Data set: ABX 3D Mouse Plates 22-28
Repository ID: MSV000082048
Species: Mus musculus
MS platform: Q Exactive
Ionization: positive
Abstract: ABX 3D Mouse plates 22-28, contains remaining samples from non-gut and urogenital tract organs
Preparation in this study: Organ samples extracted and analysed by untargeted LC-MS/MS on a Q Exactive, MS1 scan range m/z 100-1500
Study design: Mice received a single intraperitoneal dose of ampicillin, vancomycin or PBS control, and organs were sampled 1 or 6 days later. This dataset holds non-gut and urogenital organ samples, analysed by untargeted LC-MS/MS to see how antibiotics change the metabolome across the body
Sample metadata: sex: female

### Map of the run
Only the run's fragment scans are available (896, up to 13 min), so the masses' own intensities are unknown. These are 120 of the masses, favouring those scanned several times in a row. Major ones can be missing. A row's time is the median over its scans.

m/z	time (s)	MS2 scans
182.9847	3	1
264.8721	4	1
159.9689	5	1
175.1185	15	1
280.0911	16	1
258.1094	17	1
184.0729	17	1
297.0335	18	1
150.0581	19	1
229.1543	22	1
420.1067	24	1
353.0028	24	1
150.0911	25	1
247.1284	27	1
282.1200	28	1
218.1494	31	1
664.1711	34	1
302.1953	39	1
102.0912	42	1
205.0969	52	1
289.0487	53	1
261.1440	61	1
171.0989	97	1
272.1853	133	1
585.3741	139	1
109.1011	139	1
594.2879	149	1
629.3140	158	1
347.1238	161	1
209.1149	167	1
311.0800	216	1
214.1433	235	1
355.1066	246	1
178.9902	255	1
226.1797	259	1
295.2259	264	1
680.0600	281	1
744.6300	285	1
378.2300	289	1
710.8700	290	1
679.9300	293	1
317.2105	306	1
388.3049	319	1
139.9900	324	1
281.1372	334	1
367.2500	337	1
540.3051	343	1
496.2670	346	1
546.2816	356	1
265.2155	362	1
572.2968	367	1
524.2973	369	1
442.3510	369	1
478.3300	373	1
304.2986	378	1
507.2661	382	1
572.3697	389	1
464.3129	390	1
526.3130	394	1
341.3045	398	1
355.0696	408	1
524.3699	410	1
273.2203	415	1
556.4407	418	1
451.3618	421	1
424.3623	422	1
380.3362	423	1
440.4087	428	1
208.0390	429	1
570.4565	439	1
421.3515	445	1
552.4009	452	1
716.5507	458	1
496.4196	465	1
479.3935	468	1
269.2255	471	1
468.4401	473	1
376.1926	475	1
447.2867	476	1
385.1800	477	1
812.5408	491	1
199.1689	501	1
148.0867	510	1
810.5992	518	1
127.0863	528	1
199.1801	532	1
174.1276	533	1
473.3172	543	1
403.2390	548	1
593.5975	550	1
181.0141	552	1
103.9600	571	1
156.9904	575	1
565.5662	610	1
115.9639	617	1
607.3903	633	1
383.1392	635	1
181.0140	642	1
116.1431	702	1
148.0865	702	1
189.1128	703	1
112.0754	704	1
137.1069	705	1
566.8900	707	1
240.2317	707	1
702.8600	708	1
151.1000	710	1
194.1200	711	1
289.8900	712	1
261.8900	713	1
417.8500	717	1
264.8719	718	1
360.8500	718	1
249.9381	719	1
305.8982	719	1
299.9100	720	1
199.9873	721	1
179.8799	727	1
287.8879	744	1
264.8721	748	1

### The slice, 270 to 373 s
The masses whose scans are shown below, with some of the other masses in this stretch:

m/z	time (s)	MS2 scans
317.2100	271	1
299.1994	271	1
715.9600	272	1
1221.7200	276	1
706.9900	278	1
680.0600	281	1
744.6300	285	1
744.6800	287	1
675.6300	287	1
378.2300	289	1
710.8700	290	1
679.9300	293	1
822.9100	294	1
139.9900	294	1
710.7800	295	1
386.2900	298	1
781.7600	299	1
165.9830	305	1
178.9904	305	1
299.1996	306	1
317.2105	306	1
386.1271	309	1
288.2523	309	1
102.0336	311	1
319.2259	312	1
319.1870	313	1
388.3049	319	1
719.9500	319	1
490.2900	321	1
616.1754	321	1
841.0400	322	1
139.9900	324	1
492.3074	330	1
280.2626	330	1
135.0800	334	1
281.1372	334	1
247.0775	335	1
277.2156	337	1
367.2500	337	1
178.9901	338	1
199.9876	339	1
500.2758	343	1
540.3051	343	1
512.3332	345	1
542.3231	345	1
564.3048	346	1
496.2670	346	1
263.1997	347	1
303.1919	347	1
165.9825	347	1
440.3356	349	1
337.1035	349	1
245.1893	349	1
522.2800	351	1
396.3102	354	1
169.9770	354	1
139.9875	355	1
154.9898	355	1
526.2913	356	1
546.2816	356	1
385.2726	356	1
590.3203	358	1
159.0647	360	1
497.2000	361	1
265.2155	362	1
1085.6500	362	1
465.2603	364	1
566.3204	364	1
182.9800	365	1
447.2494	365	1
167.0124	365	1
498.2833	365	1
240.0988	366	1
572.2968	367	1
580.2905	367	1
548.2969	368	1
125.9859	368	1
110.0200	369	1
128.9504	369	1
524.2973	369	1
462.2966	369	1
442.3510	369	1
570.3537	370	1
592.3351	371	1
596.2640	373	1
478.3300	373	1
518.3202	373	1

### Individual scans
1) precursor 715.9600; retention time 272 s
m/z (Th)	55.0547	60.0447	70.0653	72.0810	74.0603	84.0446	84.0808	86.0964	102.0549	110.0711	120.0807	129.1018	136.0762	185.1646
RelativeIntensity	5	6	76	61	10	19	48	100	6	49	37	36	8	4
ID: Low-mass fragments fit 129.1018 C6H13N2O+, 120.0807 C8H10N+, 110.0711 C5H8N3+, 102.0549 C4H8NO2+, 86.0964 C5H12N+, 84.0808 C5H10N+, 84.0446 C4H6NO+, 74.0603 C3H8NO+, 72.0810 C4H10N+, 70.0653 C4H8N+, 60.0447 C2H6NO+. Commonly read as 120.0807 (phenylalanine immonium), 110.0711 (histidine immonium), 86.0964 (leucine or isoleucine immonium), though other structures fit. No confident formula. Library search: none.

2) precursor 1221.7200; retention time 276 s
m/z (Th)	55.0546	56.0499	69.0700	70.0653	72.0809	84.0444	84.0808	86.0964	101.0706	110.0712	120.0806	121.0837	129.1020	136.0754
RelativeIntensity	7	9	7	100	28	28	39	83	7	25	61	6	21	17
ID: Low-mass fragments fit 136.0754 C8H10NO+, 129.1020 C6H13N2O+, 120.0806 C8H10N+, 110.0712 C5H8N3+, 101.0706 C4H9N2O+, 86.0964 C5H12N+, 84.0808 C5H10N+, 84.0444 C4H6NO+, 72.0809 C4H10N+, 70.0653 C4H8N+, 69.0700 C5H9+, 56.0499 C3H6N+, 55.0546 C4H7+. Commonly read as 136.0754 (tyrosine immonium), 120.0806 (phenylalanine immonium), 110.0712 (histidine immonium), though other structures fit. No confident formula. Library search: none.

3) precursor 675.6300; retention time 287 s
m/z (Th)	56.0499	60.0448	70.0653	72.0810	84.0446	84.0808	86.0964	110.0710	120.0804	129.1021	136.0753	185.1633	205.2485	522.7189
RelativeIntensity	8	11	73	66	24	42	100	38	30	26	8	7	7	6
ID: Low-mass fragments fit 136.0753 C8H10NO+, 129.1021 C6H13N2O+, 120.0804 C8H10N+, 110.0710 C5H8N3+, 86.0964 C5H12N+, 84.0808 C5H10N+, 84.0446 C4H6NO+, 72.0810 C4H10N+, 70.0653 C4H8N+, 60.0448 C2H6NO+, 56.0499 C3H6N+. Commonly read as 120.0804 (phenylalanine immonium), 110.0710 (histidine immonium), 86.0964 (leucine or isoleucine immonium), though other structures fit. No confident formula. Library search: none.

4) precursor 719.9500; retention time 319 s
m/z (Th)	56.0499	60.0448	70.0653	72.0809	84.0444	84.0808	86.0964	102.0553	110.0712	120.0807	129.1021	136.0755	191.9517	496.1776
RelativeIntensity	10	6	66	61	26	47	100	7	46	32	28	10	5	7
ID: Low-mass fragments fit 136.0755 C8H10NO+, 129.1021 C6H13N2O+, 120.0807 C8H10N+, 110.0712 C5H8N3+, 102.0553 C4H8NO2+, 86.0964 C5H12N+, 84.0808 C5H10N+, 84.0444 C4H6NO+, 72.0809 C4H10N+, 70.0653 C4H8N+, 60.0448 C2H6NO+, 56.0499 C3H6N+. Commonly read as 120.0807 (phenylalanine immonium), 110.0712 (histidine immonium), 86.0964 (leucine or isoleucine immonium), though other structures fit. No confident formula. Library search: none.

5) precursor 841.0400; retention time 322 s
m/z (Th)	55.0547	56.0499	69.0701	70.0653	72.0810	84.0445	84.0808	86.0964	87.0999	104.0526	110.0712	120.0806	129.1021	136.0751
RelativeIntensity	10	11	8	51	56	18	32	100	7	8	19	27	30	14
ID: Low-mass fragments fit 136.0751 C8H10NO+, 129.1021 C6H13N2O+, 120.0806 C8H10N+, 110.0712 C5H8N3+, 86.0964 C5H12N+, 84.0808 C5H10N+, 84.0445 C4H6NO+, 72.0810 C4H10N+, 70.0653 C4H8N+, 69.0701 C5H9+, 56.0499 C3H6N+, 55.0547 C4H7+. Commonly read as 120.0806 (phenylalanine immonium), 110.0712 (histidine immonium), 86.0964 (leucine or isoleucine immonium), though other structures fit. No confident formula. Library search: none.

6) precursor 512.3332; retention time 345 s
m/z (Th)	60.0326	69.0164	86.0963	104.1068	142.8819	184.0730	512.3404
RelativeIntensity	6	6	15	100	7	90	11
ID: Tentatively the lipid LPC 16:0;O (C24H50NO8P, [M+H]+). (p = 0.97).
Peak assignments: m/z 184.0730 C5H15NO4P+ | m/z 104.1068 C5H14NO+ | m/z 86.0963 C5H12N+

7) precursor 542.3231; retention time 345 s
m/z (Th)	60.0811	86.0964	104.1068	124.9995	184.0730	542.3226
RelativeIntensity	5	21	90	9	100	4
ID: LPC 20:5, C28H48NO7P, [M+H]+; lysophosphatidylcholine by its class-specific fragments.
Peak assignments: m/z 542.3226 precursor | m/z 184.0730 C5H15NO4P+ | m/z 124.9995 C2H6O4P+ | m/z 104.1068 C5H14NO+ | m/z 86.0964 C5H12N+ | m/z 60.0811 C3H10N+

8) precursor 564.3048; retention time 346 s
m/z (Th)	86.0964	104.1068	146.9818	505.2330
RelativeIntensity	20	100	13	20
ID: Comes out with scan 7, and together they fit one molecule, C28H48NO7P, as [M+H]+ there and [M+Na]+ here. Tentatively the lipid LPC 20:5 (C28H48NO7P, [M+Na]+). (p = 0.51).
Peak assignments: m/z 505.2330 C25H39NaO7P+ (loss of C3H9N) | m/z 146.9818 C2H5NaO4P+ | m/z 104.1068 C5H14NO+ | m/z 86.0964 C5H12N+

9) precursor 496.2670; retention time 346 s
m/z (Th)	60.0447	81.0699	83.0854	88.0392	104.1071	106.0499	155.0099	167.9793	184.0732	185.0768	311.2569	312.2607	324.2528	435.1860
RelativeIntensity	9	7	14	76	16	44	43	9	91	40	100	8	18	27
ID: Tentatively the lipid LPS 16:1 (C22H42NO9P, [M+H]+). (p = 0.55).
Peak assignments: m/z 324.2528 C19H34NO3+ | m/z 311.2569 C19H35O3+ | m/z 184.0732 C5H15NO4P+ | m/z 155.0099 C3H8O5P+ | m/z 106.0499 C3H8NO3+ | m/z 104.1071 C5H14NO+ | m/z 88.0392 C3H6NO2+ | m/z 83.0854 C6H11+ | m/z 81.0699 C6H9+ | m/z 60.0447 C2H6NO+

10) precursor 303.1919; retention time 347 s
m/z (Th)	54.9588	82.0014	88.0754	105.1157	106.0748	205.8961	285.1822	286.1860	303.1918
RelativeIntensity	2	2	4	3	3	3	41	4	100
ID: Tentatively the lipid FA 17:3;O (C17H28O3, [M+Na]+). This scan alone may not settle the call. (p = 0.53).
Peak assignments: m/z 303.1918 precursor | m/z 285.1822 C17H26NaO2+ (loss of H2O)

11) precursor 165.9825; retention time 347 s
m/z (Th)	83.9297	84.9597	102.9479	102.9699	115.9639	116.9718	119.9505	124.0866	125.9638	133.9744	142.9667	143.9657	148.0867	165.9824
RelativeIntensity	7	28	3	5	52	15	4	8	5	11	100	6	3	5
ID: Likely inorganic or metal-containing ion. (p = 0.80)

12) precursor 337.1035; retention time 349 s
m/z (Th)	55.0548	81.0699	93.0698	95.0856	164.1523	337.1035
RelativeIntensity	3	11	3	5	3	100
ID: Ion formula probably C18H18NaO5+. (p = 0.51).
Peak assignments: m/z 337.1035 precursor | m/z 95.0856 C7H11+ | m/z 93.0698 C7H9+ | m/z 81.0699 C6H9+ | m/z 55.0548 C4H7+

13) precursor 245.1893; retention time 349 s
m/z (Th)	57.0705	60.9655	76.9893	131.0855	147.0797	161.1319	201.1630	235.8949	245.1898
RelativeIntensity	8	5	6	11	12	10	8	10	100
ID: Ion C17H25O+, likely [M+H]+ of C17H24O; structure open. (p = 0.77).
Peak assignments: m/z 245.1898 precursor | m/z 201.1630 C15H21+ (loss of C2H4O) | m/z 161.1319 C12H17+ (loss of C5H8O) | m/z 147.0797 C10H11O+ (loss of C7H14) | m/z 131.0855 C10H11+ | m/z 57.0705 C4H9+
Candidates, with the chance of each: Celestolide, CC(=O)c1cc(C(C)(C)C)cc2c1CCC2(C)C as [M+H]+, p=46% | Virol C, CCCCCCCC(O)C=CC#CC#CCCCO as [M+H-H2O]+, p=9% | heptadec-8-en-4,6-diyne-3,10-diol, CCCCCCCC(O)C=CC#CC#CC(O)CC as [M+H-H2O]+, p=8% | something else, p=37%

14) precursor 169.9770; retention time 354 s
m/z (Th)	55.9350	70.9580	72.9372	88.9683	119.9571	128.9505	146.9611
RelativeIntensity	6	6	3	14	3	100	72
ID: Likely inorganic or metal-containing ion. (p = 0.80)

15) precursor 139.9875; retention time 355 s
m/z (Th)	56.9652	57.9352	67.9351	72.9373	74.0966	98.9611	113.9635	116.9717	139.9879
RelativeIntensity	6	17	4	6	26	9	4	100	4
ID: Likely inorganic or metal-containing ion. (p = 0.80)

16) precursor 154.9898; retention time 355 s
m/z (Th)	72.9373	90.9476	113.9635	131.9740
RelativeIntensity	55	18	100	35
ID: Likely inorganic or metal-containing ion. (p = 0.80)

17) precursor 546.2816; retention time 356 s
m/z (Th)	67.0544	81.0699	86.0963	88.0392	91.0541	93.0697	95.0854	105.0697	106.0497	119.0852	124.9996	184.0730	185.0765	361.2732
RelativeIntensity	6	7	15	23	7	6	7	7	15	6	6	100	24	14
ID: Tentatively the lipid LPS 20:4 (C26H44NO9P, [M+H]+). (p = 0.65).
Peak assignments: m/z 361.2732 C23H37O3+ | m/z 184.0730 C5H15NO4P+ | m/z 124.9996 C2H6O4P+ | m/z 119.0852 C9H11+ | m/z 106.0497 C3H8NO3+ | m/z 105.0697 C8H9+ | m/z 95.0854 C7H11+ | m/z 93.0697 C7H9+ | m/z 91.0541 C7H7+ | m/z 88.0392 C3H6NO2+ | m/z 86.0963 C5H12N+ | m/z 81.0699 C6H9+ | m/z 67.0544 C5H7+

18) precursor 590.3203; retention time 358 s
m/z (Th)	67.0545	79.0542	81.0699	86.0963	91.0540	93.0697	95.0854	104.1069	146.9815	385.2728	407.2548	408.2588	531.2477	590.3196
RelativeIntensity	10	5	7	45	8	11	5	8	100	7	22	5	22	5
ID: Tentatively the lipid LPC 22:6 (C30H50NO7P, [M+Na]+). (p = 0.60).
Peak assignments: m/z 590.3196 precursor | m/z 531.2477 C27H41NaO7P+ (loss of C3H9N) | m/z 385.2728 C25H37O3+ | m/z 146.9815 C2H5NaO4P+ | m/z 104.1069 C5H14NO+ | m/z 95.0854 C7H11+ | m/z 93.0697 C7H9+ | m/z 91.0540 C7H7+ | m/z 86.0963 C5H12N+ | m/z 81.0699 C6H9+ | m/z 79.0542 C6H7+ | m/z 67.0545 C5H7+

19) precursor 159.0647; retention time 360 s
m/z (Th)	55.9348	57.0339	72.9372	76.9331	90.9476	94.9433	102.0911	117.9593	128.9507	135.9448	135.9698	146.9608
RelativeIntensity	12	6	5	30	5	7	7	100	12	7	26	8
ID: Ion C7H11O4+, likely [M+H]+ of C7H10O4; structure open. Much of the strong signal is not assigned to this ion.

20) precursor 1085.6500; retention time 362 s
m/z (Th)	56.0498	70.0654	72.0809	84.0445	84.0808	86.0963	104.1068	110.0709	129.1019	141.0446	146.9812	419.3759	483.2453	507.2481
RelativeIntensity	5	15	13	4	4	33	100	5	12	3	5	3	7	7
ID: Ion formula probably C54H100N2NaO14P2+. (p = 0.64).
Peak assignments: m/z 146.9812 C2H5NaO4P+ | m/z 129.1019 C6H13N2O+ | m/z 104.1068 C5H14NO+ | m/z 86.0963 C5H12N+ | m/z 84.0808 C5H10N+ | m/z 72.0809 C4H10N+ | m/z 70.0654 C4H8N+ | m/z 56.0498 C3H6N+

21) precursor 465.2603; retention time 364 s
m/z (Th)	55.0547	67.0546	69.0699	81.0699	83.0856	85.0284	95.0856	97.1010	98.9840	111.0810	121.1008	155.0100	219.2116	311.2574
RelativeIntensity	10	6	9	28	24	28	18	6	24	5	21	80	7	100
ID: Tentatively the lipid LPG 16:1 (C22H43O9P, [M+H-H2O]+). (p = 0.58).
Peak assignments: m/z 311.2574 C19H35O3+ | m/z 155.0100 C3H8O5P+ | m/z 121.1008 C9H13+ | m/z 111.0810 C7H11O+ | m/z 98.9840 H4O4P+ | m/z 97.1010 C7H13+ | m/z 95.0856 C7H11+ | m/z 85.0284 C4H5O2+ | m/z 83.0856 C6H11+ | m/z 81.0699 C6H9+ | m/z 69.0699 C5H9+ | m/z 67.0546 C5H7+ | m/z 55.0547 C4H7+

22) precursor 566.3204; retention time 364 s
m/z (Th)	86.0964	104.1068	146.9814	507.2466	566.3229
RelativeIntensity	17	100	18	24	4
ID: Tentatively the lipid LPC 20:4 (C28H50NO7P, [M+Na]+). (p = 0.54).
Peak assignments: m/z 566.3229 precursor | m/z 507.2466 C25H41NaO7P+ (loss of C3H9N) | m/z 146.9814 C2H5NaO4P+ | m/z 104.1068 C5H14NO+ | m/z 86.0964 C5H12N+

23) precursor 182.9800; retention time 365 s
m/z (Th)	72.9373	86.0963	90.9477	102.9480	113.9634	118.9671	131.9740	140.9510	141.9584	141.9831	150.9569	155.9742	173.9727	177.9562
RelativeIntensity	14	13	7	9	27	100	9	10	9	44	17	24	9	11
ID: Likely inorganic or metal-containing ion. (p = 0.80)

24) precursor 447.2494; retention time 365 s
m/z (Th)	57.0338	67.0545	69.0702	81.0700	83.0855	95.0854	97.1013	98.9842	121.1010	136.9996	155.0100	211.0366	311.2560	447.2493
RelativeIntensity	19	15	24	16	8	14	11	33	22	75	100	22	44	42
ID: Ion formula probably C22H40O7P+. This scan alone may not settle the call. (p = 0.76).
Peak assignments: m/z 447.2493 precursor | m/z 211.0366 C6H12O6P+ | m/z 155.0100 C3H8O5P+ | m/z 136.9996 C3H6O4P+ | m/z 121.1010 C9H13+ | m/z 98.9842 H4O4P+ | m/z 97.1013 C7H13+ | m/z 95.0854 C7H11+ | m/z 83.0855 C6H11+ | m/z 81.0700 C6H9+ | m/z 69.0702 C5H9+ | m/z 67.0545 C5H7+ | m/z 57.0338 C3H5O+

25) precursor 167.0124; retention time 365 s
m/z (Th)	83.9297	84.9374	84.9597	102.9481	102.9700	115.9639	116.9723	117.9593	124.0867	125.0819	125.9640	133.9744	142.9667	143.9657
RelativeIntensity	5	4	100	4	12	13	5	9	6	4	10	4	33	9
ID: Likely inorganic or metal-containing ion. (p = 0.80)

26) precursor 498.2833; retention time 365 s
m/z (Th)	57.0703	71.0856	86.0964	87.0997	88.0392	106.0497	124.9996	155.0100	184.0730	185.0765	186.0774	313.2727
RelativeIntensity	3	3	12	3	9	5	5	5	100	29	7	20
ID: Tentatively the lipid LPS 16:0 (C22H44NO9P, [M+H]+). (p = 0.56).
Peak assignments: m/z 313.2727 C19H37O3+ | m/z 184.0730 C5H15NO4P+ | m/z 155.0100 C3H8O5P+ | m/z 124.9996 C2H6O4P+ | m/z 106.0497 C3H8NO3+ | m/z 88.0392 C3H6NO2+ | m/z 86.0964 C5H12N+

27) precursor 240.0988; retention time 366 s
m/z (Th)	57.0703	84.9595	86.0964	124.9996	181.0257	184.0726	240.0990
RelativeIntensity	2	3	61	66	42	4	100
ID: [M]+ of C8H19NO5P; a weak lead is C[N+](C)(C)CCOP(=O)(O)OCCC=O or something close to it. (p = 0.50). Class: Organic phosphoric acids and derivatives.
Peak assignments: m/z 240.0990 precursor | m/z 184.0726 C5H15NO4P+ (loss of C3H4O) | m/z 181.0257 C5H10O5P+ (loss of C3H9N) | m/z 124.9996 C2H6O4P+ | m/z 86.0964 C5H12N+

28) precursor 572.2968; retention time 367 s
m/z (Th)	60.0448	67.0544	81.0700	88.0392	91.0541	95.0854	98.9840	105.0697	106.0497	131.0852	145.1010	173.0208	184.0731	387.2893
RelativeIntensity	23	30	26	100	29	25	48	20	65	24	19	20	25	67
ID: Tentatively the lipid LPS 22:5 (C28H46NO9P, [M+H]+). (p = 0.57).
Peak assignments: m/z 387.2893 C25H39O3+ | m/z 184.0731 C5H15NO4P+ | m/z 173.0208 C3H10O6P+ | m/z 145.1010 C11H13+ | m/z 131.0852 C10H11+ | m/z 106.0497 C3H8NO3+ | m/z 105.0697 C8H9+ | m/z 98.9840 H4O4P+ | m/z 95.0854 C7H11+ | m/z 91.0541 C7H7+ | m/z 88.0392 C3H6NO2+ | m/z 81.0700 C6H9+ | m/z 67.0544 C5H7+ | m/z 60.0448 C2H6NO+

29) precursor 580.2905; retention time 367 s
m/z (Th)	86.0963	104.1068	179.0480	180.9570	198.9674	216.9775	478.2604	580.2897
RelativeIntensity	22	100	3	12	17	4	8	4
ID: Low-mass fragments fit 104.1068 C5H14NO+, 86.0963 C5H12N+. Commonly read as 104.1068 (choline), though other structures fit. No confident formula. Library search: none.

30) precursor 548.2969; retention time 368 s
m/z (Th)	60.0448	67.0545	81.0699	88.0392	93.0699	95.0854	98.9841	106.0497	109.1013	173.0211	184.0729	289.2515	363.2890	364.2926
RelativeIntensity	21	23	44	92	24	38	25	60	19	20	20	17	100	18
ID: Tentatively the lipid LPS 20:3 (C26H46NO9P, [M+H]+). (p = 0.50).
Peak assignments: m/z 363.2890 C23H39O3+ | m/z 289.2515 C20H33O+ | m/z 184.0729 C5H15NO4P+ | m/z 173.0211 C3H10O6P+ | m/z 109.1013 C8H13+ | m/z 106.0497 C3H8NO3+ | m/z 98.9841 H4O4P+ | m/z 95.0854 C7H11+ | m/z 93.0699 C7H9+ | m/z 88.0392 C3H6NO2+ | m/z 81.0699 C6H9+ | m/z 67.0545 C5H7+ | m/z 60.0448 C2H6NO+

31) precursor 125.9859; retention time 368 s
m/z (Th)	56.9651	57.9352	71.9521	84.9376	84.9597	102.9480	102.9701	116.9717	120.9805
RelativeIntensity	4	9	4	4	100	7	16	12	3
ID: Likely inorganic or metal-containing ion. (p = 0.80)

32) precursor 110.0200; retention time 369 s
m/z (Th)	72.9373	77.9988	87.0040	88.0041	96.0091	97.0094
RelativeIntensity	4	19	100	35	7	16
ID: Likely inorganic or metal-containing ion. This scan alone may not settle the call. (p = 0.89)

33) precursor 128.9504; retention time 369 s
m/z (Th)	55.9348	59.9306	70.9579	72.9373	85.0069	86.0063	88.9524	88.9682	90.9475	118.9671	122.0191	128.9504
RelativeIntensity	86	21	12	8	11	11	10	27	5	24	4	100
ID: Likely inorganic or metal-containing ion. (p = 0.80)

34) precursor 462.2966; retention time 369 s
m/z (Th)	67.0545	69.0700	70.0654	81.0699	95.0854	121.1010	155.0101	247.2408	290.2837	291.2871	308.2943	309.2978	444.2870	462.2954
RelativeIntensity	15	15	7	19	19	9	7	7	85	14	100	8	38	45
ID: Probably LPE O-18:3, C23H44NO6P, as [M+H]+. (p = 0.83).
Peak assignments: m/z 462.2954 precursor | m/z 444.2870 C23H43NO5P+ (loss of H2O) | m/z 308.2943 C20H38NO+ | m/z 290.2837 C20H36N+ | m/z 247.2408 C18H31+ | m/z 155.0101 C3H8O5P+ | m/z 121.1010 C9H13+ | m/z 95.0854 C7H11+ | m/z 81.0699 C6H9+ | m/z 70.0654 C4H8N+ | m/z 69.0700 C5H9+ | m/z 67.0545 C5H7+

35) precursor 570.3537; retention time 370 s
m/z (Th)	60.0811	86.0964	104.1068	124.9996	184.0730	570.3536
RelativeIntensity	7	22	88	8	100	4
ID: lysophosphatidylcholine; LPC 22:5; C30H52NO7P; [M+H]+.
Peak assignments: m/z 570.3536 precursor | m/z 184.0730 C5H15NO4P+ | m/z 124.9996 C2H6O4P+ | m/z 104.1068 C5H14NO+ | m/z 86.0964 C5H12N+ | m/z 60.0811 C3H10N+

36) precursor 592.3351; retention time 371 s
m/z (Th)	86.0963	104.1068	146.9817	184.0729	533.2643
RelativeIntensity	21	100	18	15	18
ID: Appears at about the same time as scan 35, and together they fit one molecule, C30H52NO7P, as [M+H]+ there and [M+Na]+ here. Probably LPC 22:5, C30H52NO7P, as [M+Na]+. (p = 0.90).
Peak assignments: m/z 533.2643 C27H43NaO7P+ (loss of C3H9N) | m/z 146.9817 C2H5NaO4P+ | m/z 104.1068 C5H14NO+ | m/z 86.0963 C5H12N+

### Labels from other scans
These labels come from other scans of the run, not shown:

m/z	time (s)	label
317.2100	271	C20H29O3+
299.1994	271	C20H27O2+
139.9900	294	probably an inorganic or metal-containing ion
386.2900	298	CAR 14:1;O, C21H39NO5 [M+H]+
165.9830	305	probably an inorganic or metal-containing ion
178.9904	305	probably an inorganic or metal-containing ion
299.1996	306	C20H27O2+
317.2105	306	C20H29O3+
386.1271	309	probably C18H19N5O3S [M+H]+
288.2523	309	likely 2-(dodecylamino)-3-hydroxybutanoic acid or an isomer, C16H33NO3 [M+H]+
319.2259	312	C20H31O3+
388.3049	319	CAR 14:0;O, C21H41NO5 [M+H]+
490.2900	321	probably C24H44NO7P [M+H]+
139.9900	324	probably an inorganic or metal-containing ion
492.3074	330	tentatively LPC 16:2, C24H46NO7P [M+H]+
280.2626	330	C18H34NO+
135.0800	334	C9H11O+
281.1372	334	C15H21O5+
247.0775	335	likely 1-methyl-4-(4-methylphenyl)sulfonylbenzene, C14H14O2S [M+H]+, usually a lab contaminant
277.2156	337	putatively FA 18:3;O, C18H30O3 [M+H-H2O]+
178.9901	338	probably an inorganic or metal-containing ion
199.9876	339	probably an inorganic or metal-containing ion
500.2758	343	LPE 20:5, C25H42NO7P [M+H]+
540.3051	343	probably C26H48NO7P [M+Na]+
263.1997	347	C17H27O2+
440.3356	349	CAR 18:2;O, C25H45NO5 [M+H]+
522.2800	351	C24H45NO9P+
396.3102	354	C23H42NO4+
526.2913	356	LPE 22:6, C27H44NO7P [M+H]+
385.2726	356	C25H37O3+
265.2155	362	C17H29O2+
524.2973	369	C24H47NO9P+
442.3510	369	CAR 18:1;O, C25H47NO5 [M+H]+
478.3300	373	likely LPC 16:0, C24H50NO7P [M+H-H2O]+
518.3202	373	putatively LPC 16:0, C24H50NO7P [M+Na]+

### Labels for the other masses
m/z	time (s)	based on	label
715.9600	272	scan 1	unknown
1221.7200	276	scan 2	unknown
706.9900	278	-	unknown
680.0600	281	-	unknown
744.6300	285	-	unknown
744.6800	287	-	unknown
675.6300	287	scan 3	unknown
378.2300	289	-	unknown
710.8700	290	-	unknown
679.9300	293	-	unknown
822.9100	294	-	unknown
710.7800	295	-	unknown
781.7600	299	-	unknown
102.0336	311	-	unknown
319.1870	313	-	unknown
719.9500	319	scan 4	unknown
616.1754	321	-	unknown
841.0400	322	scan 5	unknown
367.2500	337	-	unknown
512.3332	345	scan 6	tentatively LPC 16:0;O, C24H50NO8P [M+H]+
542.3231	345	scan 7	LPC 20:5, C28H48NO7P [M+H]+
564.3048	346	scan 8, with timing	probably [M+Na]+ of the molecule that gives 542.3231 (LPC 20:5)
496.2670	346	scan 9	tentatively LPS 16:1, C22H42NO9P [M+H]+
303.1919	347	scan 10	tentatively FA 17:3;O, C17H28O3 [M+Na]+
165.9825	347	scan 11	probably an inorganic or metal-containing ion
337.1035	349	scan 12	tentatively C18H18NaO5+
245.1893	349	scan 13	probably C17H24O [M+H]+
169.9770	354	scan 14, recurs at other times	probably an inorganic or metal-containing ion (perhaps background, or a peak's tail)
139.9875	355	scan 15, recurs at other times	probably an inorganic or metal-containing ion (perhaps background, or a peak's tail)
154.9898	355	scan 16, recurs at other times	probably an inorganic or metal-containing ion (perhaps background, or a peak's tail)
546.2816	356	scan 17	tentatively LPS 20:4, C26H44NO9P [M+H]+
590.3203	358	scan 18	tentatively LPC 22:6, C30H50NO7P [M+Na]+
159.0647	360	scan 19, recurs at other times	probably C7H10O4 [M+H]+ (the spectrum may be mixed) (perhaps background, or a peak's tail)
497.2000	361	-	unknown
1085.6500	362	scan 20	tentatively C54H100N2NaO14P2+
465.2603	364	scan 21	tentatively LPG 16:1, C22H43O9P [M+H-H2O]+
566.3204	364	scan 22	tentatively LPC 20:4, C28H50NO7P [M+Na]+
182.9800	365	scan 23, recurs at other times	probably an inorganic or metal-containing ion (perhaps background, or a peak's tail)
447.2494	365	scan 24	tentatively C22H40O7P+
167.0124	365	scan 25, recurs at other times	probably an inorganic or metal-containing ion (perhaps background, or a peak's tail)
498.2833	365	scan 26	tentatively LPS 16:0, C22H44NO9P [M+H]+
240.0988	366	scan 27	tentatively C[N+](C)(C)CCOP(=O)(O)OCCC=O or an isomer, C8H19NO5P [M]+
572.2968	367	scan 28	tentatively LPS 22:5, C28H46NO9P [M+H]+
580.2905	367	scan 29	unknown
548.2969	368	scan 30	tentatively LPS 20:3, C26H46NO9P [M+H]+
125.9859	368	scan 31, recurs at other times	probably an inorganic or metal-containing ion (perhaps background, or a peak's tail)
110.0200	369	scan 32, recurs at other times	probably an inorganic or metal-containing ion (perhaps background, or a peak's tail)
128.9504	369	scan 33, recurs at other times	probably an inorganic or metal-containing ion (perhaps background, or a peak's tail)
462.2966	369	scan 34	likely LPE O-18:3, C23H44NO6P [M+H]+
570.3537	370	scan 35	LPC 22:5, C30H52NO7P [M+H]+
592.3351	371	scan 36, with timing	probably [M+Na]+ of the molecule that gives 570.3537 (LPC 22:5)
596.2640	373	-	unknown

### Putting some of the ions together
- At 345 s, 2 masses probably come from one molecule, LPC 20:5 (C28H48NO7P): 542.3231 [M+H]+ and 564.3048 [M+Na]+.
- At 370 s, 2 masses probably come from one molecule, LPC 22:5 (C30H52NO7P): 570.3537 [M+H]+ and 592.3351 [M+Na]+.